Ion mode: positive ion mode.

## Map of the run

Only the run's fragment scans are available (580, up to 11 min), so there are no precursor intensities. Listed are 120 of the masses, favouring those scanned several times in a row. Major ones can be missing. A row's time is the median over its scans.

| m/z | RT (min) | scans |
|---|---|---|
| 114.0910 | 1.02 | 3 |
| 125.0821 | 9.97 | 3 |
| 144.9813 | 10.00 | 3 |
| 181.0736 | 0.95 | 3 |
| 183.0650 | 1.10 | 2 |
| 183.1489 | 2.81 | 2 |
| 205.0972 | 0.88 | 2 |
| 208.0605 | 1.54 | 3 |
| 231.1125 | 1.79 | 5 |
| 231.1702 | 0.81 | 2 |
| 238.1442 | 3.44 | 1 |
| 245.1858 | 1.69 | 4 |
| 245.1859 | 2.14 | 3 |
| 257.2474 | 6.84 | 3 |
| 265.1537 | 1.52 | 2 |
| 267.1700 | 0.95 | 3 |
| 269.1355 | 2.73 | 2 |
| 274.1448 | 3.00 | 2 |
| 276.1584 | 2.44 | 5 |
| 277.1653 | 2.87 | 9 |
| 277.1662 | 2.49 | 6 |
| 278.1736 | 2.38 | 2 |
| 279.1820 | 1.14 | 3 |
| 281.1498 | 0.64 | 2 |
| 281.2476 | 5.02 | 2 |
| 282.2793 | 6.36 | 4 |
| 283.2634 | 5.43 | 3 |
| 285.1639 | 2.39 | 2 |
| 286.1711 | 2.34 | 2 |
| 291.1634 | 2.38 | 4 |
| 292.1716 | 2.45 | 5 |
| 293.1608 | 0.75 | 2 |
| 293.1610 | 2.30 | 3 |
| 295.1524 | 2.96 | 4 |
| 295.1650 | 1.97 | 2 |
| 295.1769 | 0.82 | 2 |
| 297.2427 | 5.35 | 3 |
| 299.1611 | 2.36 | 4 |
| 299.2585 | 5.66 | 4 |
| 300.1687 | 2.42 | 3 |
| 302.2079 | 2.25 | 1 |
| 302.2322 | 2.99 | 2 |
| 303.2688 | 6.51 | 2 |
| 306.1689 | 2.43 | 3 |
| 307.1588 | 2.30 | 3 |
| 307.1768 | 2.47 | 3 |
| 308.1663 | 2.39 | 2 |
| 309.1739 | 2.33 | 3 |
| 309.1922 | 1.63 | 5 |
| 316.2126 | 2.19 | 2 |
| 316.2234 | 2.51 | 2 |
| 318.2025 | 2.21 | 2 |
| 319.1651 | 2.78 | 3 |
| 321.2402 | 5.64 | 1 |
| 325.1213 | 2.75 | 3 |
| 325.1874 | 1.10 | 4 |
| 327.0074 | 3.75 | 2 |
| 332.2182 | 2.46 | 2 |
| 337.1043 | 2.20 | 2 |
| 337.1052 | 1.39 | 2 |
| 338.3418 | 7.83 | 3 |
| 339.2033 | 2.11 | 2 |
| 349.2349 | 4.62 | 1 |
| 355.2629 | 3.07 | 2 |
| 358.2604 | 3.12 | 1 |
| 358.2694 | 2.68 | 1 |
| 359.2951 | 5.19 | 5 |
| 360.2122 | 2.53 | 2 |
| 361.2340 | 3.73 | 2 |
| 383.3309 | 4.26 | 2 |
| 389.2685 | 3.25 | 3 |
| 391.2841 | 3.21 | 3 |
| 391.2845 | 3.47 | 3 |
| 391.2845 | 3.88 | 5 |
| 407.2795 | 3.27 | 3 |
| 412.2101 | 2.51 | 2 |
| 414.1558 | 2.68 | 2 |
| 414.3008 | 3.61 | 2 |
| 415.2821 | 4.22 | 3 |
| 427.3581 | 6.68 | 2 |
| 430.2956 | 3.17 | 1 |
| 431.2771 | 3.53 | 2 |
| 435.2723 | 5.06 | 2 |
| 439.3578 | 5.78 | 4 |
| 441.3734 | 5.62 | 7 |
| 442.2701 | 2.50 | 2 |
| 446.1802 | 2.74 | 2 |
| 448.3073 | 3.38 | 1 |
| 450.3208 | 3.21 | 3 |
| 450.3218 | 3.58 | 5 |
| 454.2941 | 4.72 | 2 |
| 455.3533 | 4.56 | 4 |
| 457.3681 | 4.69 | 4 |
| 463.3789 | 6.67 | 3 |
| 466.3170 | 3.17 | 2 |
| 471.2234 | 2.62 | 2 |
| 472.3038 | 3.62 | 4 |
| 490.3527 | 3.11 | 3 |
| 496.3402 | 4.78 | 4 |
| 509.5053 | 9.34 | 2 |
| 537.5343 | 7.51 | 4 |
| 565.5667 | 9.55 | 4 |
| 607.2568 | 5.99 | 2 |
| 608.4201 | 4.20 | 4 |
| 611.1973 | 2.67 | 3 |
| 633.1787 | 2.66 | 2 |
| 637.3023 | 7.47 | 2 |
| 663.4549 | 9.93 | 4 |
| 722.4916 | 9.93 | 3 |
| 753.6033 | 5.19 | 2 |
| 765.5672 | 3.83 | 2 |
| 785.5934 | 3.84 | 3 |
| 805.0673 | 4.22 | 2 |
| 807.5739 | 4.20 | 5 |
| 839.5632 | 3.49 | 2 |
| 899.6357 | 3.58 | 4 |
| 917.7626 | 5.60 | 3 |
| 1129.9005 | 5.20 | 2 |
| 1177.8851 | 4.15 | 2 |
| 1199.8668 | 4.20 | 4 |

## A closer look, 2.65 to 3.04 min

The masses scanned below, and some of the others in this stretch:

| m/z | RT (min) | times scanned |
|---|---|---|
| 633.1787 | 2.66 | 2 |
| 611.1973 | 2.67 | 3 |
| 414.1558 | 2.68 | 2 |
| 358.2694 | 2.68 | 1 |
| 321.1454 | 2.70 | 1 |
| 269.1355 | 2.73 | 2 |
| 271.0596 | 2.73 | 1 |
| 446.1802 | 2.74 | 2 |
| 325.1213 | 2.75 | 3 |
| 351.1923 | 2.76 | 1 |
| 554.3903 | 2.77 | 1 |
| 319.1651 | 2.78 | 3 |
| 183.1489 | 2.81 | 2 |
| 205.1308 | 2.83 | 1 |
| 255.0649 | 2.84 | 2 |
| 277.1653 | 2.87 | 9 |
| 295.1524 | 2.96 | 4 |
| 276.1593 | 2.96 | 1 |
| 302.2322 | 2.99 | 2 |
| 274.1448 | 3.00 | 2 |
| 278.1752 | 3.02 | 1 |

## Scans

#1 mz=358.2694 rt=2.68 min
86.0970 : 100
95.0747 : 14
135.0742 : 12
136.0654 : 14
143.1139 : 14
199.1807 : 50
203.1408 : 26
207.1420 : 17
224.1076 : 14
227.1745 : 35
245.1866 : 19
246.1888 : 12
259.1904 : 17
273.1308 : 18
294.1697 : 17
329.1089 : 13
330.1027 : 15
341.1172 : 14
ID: Tentative composition C18H36N3O4+. Much of the strong signal is not assigned to this ion.

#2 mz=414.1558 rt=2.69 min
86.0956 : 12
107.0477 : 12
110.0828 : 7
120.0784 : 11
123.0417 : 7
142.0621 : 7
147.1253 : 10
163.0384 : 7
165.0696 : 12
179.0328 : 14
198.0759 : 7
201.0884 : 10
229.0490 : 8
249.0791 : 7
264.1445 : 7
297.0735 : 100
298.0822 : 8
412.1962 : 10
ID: Fragments with one fitting formula: 86.0956 C5H12N+.

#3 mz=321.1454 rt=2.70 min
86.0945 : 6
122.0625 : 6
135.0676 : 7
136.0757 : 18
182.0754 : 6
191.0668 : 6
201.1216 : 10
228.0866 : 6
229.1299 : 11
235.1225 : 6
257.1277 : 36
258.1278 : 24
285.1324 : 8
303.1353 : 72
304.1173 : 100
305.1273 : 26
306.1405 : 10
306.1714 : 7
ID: Tentative composition C16H21N2O5+. (p = 0.78).
Peak assignments:
  m/z 136.0757 C8H10NO+
  m/z 191.0668 C6H11N2O5+
  m/z 228.0866 C10H14NO5+ loss of C6H7N
  m/z 257.1277 C15H17N2O2+ loss of CH2O2 + H2O
  m/z 303.1353 C16H19N2O4+ loss of H2O
  m/z 304.1173 C16H18NO5+ loss of NH3
  m/z 305.1273 C16H19NO5+•

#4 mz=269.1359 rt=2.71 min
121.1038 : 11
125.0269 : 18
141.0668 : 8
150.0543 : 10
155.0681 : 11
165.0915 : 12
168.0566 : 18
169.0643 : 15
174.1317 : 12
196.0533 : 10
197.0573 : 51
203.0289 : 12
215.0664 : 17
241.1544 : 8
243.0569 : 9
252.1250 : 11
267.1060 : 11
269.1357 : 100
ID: Tentative composition C12H22NaO5+. This ion alone may not settle the call. Much of the strong signal is not assigned to this ion.

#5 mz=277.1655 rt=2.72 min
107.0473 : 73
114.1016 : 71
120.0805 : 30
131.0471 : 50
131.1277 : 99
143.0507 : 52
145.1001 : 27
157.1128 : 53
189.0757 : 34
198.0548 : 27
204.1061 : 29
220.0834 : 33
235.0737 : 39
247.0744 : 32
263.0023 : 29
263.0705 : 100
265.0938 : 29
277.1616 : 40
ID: Fragments with one fitting formula: 120.0805 C8H10N+, 114.1016 C5H12N3+. Often a marker: 120.0805 (phenylalanine immonium); isomers are possible.

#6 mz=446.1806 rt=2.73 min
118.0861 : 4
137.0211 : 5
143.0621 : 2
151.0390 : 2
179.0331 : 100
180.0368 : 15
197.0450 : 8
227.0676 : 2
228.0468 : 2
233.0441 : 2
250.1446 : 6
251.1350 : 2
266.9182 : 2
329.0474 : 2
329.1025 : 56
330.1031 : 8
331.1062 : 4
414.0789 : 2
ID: Tentative composition C23H28NO8+. (p = 0.80).
Peak assignments:
  m/z 179.0331 C9H7O4+
  m/z 197.0450 C9H9O5+
  m/z 250.1446 C14H20NO3+
  m/z 329.1025 C18H17O6+

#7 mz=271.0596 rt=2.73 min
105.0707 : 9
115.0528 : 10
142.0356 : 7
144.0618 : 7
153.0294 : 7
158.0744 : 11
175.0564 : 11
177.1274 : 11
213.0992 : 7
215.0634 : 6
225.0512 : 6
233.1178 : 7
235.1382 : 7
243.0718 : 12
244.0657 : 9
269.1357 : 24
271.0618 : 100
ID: Tentative composition C15H11O5+. A better scan would help confirm this.

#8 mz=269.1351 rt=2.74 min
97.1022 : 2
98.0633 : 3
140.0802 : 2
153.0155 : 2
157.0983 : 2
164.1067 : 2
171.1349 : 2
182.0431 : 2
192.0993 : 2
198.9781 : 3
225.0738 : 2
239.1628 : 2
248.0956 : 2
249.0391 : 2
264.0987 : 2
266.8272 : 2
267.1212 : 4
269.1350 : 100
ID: Tentative composition C12H22NaO5+. This ion alone may not settle the call.

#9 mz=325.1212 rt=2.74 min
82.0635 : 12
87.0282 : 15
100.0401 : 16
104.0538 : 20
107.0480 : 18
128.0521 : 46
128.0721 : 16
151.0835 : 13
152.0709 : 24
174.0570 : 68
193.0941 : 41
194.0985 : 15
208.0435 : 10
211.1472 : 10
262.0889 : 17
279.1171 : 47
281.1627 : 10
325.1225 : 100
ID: Tentative composition C15H21N2O4S+. (p = 0.63).
Peak assignments:
  m/z 100.0401 C4H6NO2+
  m/z 104.0538 C4H10NS+
  m/z 107.0480 C7H7O+
  m/z 128.0521 C6H10NS+
  m/z 152.0709 C8H10NO2+
  m/z 174.0570 C7H12NO2S+
  m/z 208.0435 C10H10NO2S+
  m/z 262.0889 C14H16NO2S+ loss of CH5NO2
  m/z 279.1171 C14H19N2O2S+ loss of CH2O2
  m/z 325.1225 C15H21N2O4S+ precursor

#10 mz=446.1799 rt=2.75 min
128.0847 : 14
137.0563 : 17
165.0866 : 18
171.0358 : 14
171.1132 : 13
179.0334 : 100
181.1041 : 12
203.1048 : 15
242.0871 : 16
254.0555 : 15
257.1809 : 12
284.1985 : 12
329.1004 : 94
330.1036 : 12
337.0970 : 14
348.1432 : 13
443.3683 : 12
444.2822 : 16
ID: Tentative composition C23H28NO8+. A better scan would help confirm this. (p = 0.78).
Peak assignments:
  m/z 179.0334 C9H7O4+
  m/z 242.0871 C7H16NO8+
  m/z 254.0555 C15H10O4+•
  m/z 329.1004 C18H17O6+
  m/z 348.1432 C18H22NO6+ loss of C5H6O2

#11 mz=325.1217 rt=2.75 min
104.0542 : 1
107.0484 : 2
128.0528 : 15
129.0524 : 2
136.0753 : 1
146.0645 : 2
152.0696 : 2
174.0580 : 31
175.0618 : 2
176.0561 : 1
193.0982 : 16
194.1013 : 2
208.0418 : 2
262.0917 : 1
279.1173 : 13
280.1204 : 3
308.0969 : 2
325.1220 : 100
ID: Composition C15H21N2O4S+; not identified further. (p = 1.00). Likely class: Carboxylic acids and derivatives.
Peak assignments:
  m/z 107.0484 C7H7O+
  m/z 128.0528 C6H10NS+
  m/z 136.0753 C8H10NO+
  m/z 152.0696 C8H10NO2+
  m/z 174.0580 C7H12NO2S+
  m/z 193.0982 C10H13N2O2+
  m/z 208.0418 C10H10NO2S+
  m/z 279.1173 C14H19N2O2S+ loss of CH2O2
  m/z 308.0969 C15H18NO4S+ loss of NH3
  m/z 325.1220 C15H21N2O4S+ precursor

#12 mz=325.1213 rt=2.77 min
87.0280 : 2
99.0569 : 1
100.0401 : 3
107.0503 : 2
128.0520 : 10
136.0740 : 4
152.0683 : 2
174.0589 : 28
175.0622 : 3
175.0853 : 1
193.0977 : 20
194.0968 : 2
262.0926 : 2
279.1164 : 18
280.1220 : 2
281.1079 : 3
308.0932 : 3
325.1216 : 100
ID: Composition C15H21N2O4S+; not identified further. (p = 1.00). Likely class: Carboxylic acids and derivatives.
Peak assignments:
  m/z 100.0401 C4H6NO2+
  m/z 128.0520 C6H10NS+
  m/z 174.0589 C7H12NO2S+
  m/z 175.0853 C10H11N2O+
  m/z 193.0977 C10H13N2O2+
  m/z 194.0968 C14H12N+
  m/z 279.1164 C14H19N2O2S+ loss of CH2O2
  m/z 308.0932 C15H18NO4S+ loss of NH3
  m/z 325.1216 C15H21N2O4S+ precursor

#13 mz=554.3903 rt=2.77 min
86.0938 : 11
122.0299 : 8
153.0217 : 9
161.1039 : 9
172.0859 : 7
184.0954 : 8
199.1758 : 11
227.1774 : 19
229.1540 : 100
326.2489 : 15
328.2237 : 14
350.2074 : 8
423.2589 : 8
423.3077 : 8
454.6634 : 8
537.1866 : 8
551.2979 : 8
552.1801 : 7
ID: Tentative composition C28H52N5O6+. (p = 0.61).
Peak assignments:
  m/z 161.1039 C5H13N4O2+
  m/z 172.0859 C10H10N3+
  m/z 229.1540 C11H21N2O3+
  m/z 328.2237 C16H30N3O4+
  m/z 350.2074 C18H28N3O4+
  m/z 423.2589 C21H35N4O5+
  m/z 423.3077 C25H43O5+

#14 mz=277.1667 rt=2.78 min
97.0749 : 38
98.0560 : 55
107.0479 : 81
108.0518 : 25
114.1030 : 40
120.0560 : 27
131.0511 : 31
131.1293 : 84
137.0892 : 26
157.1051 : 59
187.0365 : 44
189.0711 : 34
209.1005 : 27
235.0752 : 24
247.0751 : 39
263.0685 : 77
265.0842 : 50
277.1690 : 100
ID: Fragments with one fitting formula: 131.1293 C5H15N4+.

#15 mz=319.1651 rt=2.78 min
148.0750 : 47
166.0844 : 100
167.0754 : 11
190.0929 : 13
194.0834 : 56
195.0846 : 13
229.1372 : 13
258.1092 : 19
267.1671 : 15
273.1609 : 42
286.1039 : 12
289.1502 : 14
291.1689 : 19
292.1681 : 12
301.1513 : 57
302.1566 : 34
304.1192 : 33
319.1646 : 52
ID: Tentative composition C17H23N2O4+. A better scan would help confirm this. Much of the strong signal is not assigned to this ion.

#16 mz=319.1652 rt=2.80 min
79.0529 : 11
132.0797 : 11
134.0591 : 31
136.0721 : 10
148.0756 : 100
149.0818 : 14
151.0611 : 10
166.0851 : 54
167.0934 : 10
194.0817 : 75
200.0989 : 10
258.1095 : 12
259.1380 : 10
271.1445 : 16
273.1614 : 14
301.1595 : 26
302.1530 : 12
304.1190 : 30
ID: Ion C17H23N2O4+, likely [M+H]+ of C17H22N2O4; structure open. (p = 0.79).
Peak assignments:
  m/z 132.0797 C9H10N+
  m/z 134.0591 C8H8NO+
  m/z 148.0756 C9H10NO+
  m/z 166.0851 C9H12NO2+
  m/z 194.0817 C10H12NO3+
  m/z 271.1445 C16H19N2O2+ loss of CH4O2
Candidates for C17H22N2O4 [M+H]+, with the chance of each:
  CCc1c(Cc2[nH]c(C(=O)O)c(C)c2CC)[nH]c(C(=O)O)c1C, p=24%
  something else, p=76%

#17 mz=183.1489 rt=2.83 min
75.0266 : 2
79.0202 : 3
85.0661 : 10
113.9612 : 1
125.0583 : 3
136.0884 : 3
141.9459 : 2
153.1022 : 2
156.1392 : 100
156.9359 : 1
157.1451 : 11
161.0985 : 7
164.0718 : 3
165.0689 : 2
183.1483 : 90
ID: Ion C10H19N2O+, likely [M+H]+ of C10H18N2O; structure open. (p = 0.94).
Peak assignments:
  m/z 156.1392 C9H18NO+ loss of HCN
  m/z 183.1483 C10H19N2O+ precursor

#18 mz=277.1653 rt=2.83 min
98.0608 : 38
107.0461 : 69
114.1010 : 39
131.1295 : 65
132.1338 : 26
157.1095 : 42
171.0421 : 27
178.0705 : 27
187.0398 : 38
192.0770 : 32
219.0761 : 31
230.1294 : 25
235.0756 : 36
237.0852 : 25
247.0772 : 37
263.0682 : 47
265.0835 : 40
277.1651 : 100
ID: Fragments with one fitting formula: 131.1295 C5H15N4+, 98.0608 C5H8NO+.

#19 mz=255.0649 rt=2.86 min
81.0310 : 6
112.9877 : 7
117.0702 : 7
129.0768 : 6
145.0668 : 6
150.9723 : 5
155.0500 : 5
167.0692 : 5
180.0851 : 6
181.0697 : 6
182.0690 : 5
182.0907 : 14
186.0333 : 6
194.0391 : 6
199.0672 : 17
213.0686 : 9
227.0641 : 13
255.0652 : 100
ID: Composition C15H11O4+; not identified further. A better scan would help confirm this.

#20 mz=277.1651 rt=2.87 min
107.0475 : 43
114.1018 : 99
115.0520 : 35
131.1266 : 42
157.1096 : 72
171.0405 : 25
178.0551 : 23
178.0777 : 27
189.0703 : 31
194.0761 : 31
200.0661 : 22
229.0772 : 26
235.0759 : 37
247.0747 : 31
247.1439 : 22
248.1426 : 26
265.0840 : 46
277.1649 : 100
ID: Fragments with one fitting formula: 114.1018 C5H12N3+.

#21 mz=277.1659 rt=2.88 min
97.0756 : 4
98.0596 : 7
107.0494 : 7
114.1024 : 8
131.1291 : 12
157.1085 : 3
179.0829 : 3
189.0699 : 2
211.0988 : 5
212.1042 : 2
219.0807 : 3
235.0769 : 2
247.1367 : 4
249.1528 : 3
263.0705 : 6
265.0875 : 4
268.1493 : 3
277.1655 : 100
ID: Fragments with one fitting formula: 131.1291 C5H15N4+, 97.0756 C5H9N2+. Candidate ion formulas, none certain: C14H21N4O2+, score 0.09.

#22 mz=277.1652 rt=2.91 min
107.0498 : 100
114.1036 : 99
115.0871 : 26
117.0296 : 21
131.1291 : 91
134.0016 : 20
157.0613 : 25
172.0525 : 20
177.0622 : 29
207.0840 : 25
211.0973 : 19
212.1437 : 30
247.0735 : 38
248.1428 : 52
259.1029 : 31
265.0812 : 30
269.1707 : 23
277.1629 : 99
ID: Fragments with one fitting formula: 131.1291 C5H15N4+, 115.0871 C5H11N2O+.

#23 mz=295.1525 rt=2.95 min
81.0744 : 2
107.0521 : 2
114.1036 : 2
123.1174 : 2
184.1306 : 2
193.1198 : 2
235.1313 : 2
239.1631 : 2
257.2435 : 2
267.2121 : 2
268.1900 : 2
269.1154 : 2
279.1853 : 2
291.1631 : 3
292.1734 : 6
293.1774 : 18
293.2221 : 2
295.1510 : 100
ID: Tentative composition C14H24NaO5+. This ion alone may not settle the call.

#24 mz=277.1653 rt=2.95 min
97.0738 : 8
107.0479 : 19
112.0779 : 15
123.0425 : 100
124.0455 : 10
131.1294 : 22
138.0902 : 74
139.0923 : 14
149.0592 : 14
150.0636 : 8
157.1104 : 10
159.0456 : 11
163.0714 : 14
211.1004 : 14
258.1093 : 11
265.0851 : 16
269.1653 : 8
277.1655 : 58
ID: Fragments with one fitting formula: 131.1294 C5H15N4+.

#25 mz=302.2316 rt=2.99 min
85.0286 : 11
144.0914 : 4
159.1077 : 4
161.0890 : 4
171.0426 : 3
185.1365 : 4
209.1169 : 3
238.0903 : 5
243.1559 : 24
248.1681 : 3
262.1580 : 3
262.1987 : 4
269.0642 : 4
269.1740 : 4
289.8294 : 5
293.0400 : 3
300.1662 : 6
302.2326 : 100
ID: Tentative composition C16H32NO4+. A better scan would help confirm this.

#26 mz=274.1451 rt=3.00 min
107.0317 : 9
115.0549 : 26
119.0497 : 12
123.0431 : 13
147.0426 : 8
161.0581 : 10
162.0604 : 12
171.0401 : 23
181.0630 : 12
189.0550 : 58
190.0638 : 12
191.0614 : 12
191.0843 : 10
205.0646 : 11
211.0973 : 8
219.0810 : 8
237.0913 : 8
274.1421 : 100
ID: Ion C16H20NO3+, likely [M+H]+ of C16H19NO3; structure open.

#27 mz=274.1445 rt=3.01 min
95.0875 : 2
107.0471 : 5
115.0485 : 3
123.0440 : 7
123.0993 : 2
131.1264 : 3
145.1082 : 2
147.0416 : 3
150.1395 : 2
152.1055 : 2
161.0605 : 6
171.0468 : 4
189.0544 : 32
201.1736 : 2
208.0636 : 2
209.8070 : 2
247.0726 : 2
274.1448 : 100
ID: Composition C16H20NO3+; not identified further. (p = 0.99).
Peak assignments:
  m/z 123.0440 C7H7O2+
  m/z 161.0605 C10H9O2+
  m/z 189.0544 C11H9O3+ loss of C5H11N
  m/z 274.1448 C16H20NO3+ precursor

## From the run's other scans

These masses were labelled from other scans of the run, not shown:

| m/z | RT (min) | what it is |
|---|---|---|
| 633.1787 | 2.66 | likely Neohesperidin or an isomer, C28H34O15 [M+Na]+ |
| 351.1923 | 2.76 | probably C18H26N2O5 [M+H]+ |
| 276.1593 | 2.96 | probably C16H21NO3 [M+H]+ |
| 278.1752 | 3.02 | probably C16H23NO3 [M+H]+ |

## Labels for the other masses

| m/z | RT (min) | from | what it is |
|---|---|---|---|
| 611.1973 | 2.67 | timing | probably [M+H]+ of the molecule that gives 633.1787 (likely Neohesperidin or an isomer) |
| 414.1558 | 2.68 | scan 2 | unknown |
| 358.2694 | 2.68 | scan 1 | tentatively C18H36N3O4+ (the spectrum may be mixed) |
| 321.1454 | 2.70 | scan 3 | tentatively C16H21N2O5+ |
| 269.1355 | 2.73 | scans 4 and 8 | tentatively C12H22NaO5+ (the spectrum may be mixed) |
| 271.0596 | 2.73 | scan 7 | tentatively C15H11O5+ |
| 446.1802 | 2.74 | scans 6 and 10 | tentatively C23H28NO8+ |
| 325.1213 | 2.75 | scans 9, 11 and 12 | tentatively C15H21N2O4S+ |
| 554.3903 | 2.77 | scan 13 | tentatively C28H52N5O6+ |
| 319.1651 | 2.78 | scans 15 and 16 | probably C17H22N2O4 [M+H]+ |
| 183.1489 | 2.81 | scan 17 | probably C10H18N2O [M+H]+ |
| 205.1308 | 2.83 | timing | probably [M+Na]+ of the molecule that gives 183.1489 (C10H18N2O) |
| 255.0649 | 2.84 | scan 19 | probably C15H11O4+ |
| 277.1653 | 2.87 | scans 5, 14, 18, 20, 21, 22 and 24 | unknown |
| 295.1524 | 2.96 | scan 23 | tentatively C14H24NaO5+ |
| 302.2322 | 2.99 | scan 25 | tentatively C16H32NO4+ |
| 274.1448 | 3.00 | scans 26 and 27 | probably C16H19NO3 [M+H]+ |

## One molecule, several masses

- At 2.66 min, 2 masses probably come from one molecule, likely Neohesperidin or an isomer (C28H34O15): 633.1787 [M+Na]+ and 611.1973 [M+H]+.
- At 2.81 min, 2 masses probably come from one molecule, C10H18N2O: 183.1489 [M+H]+ and 205.1308 [M+Na]+.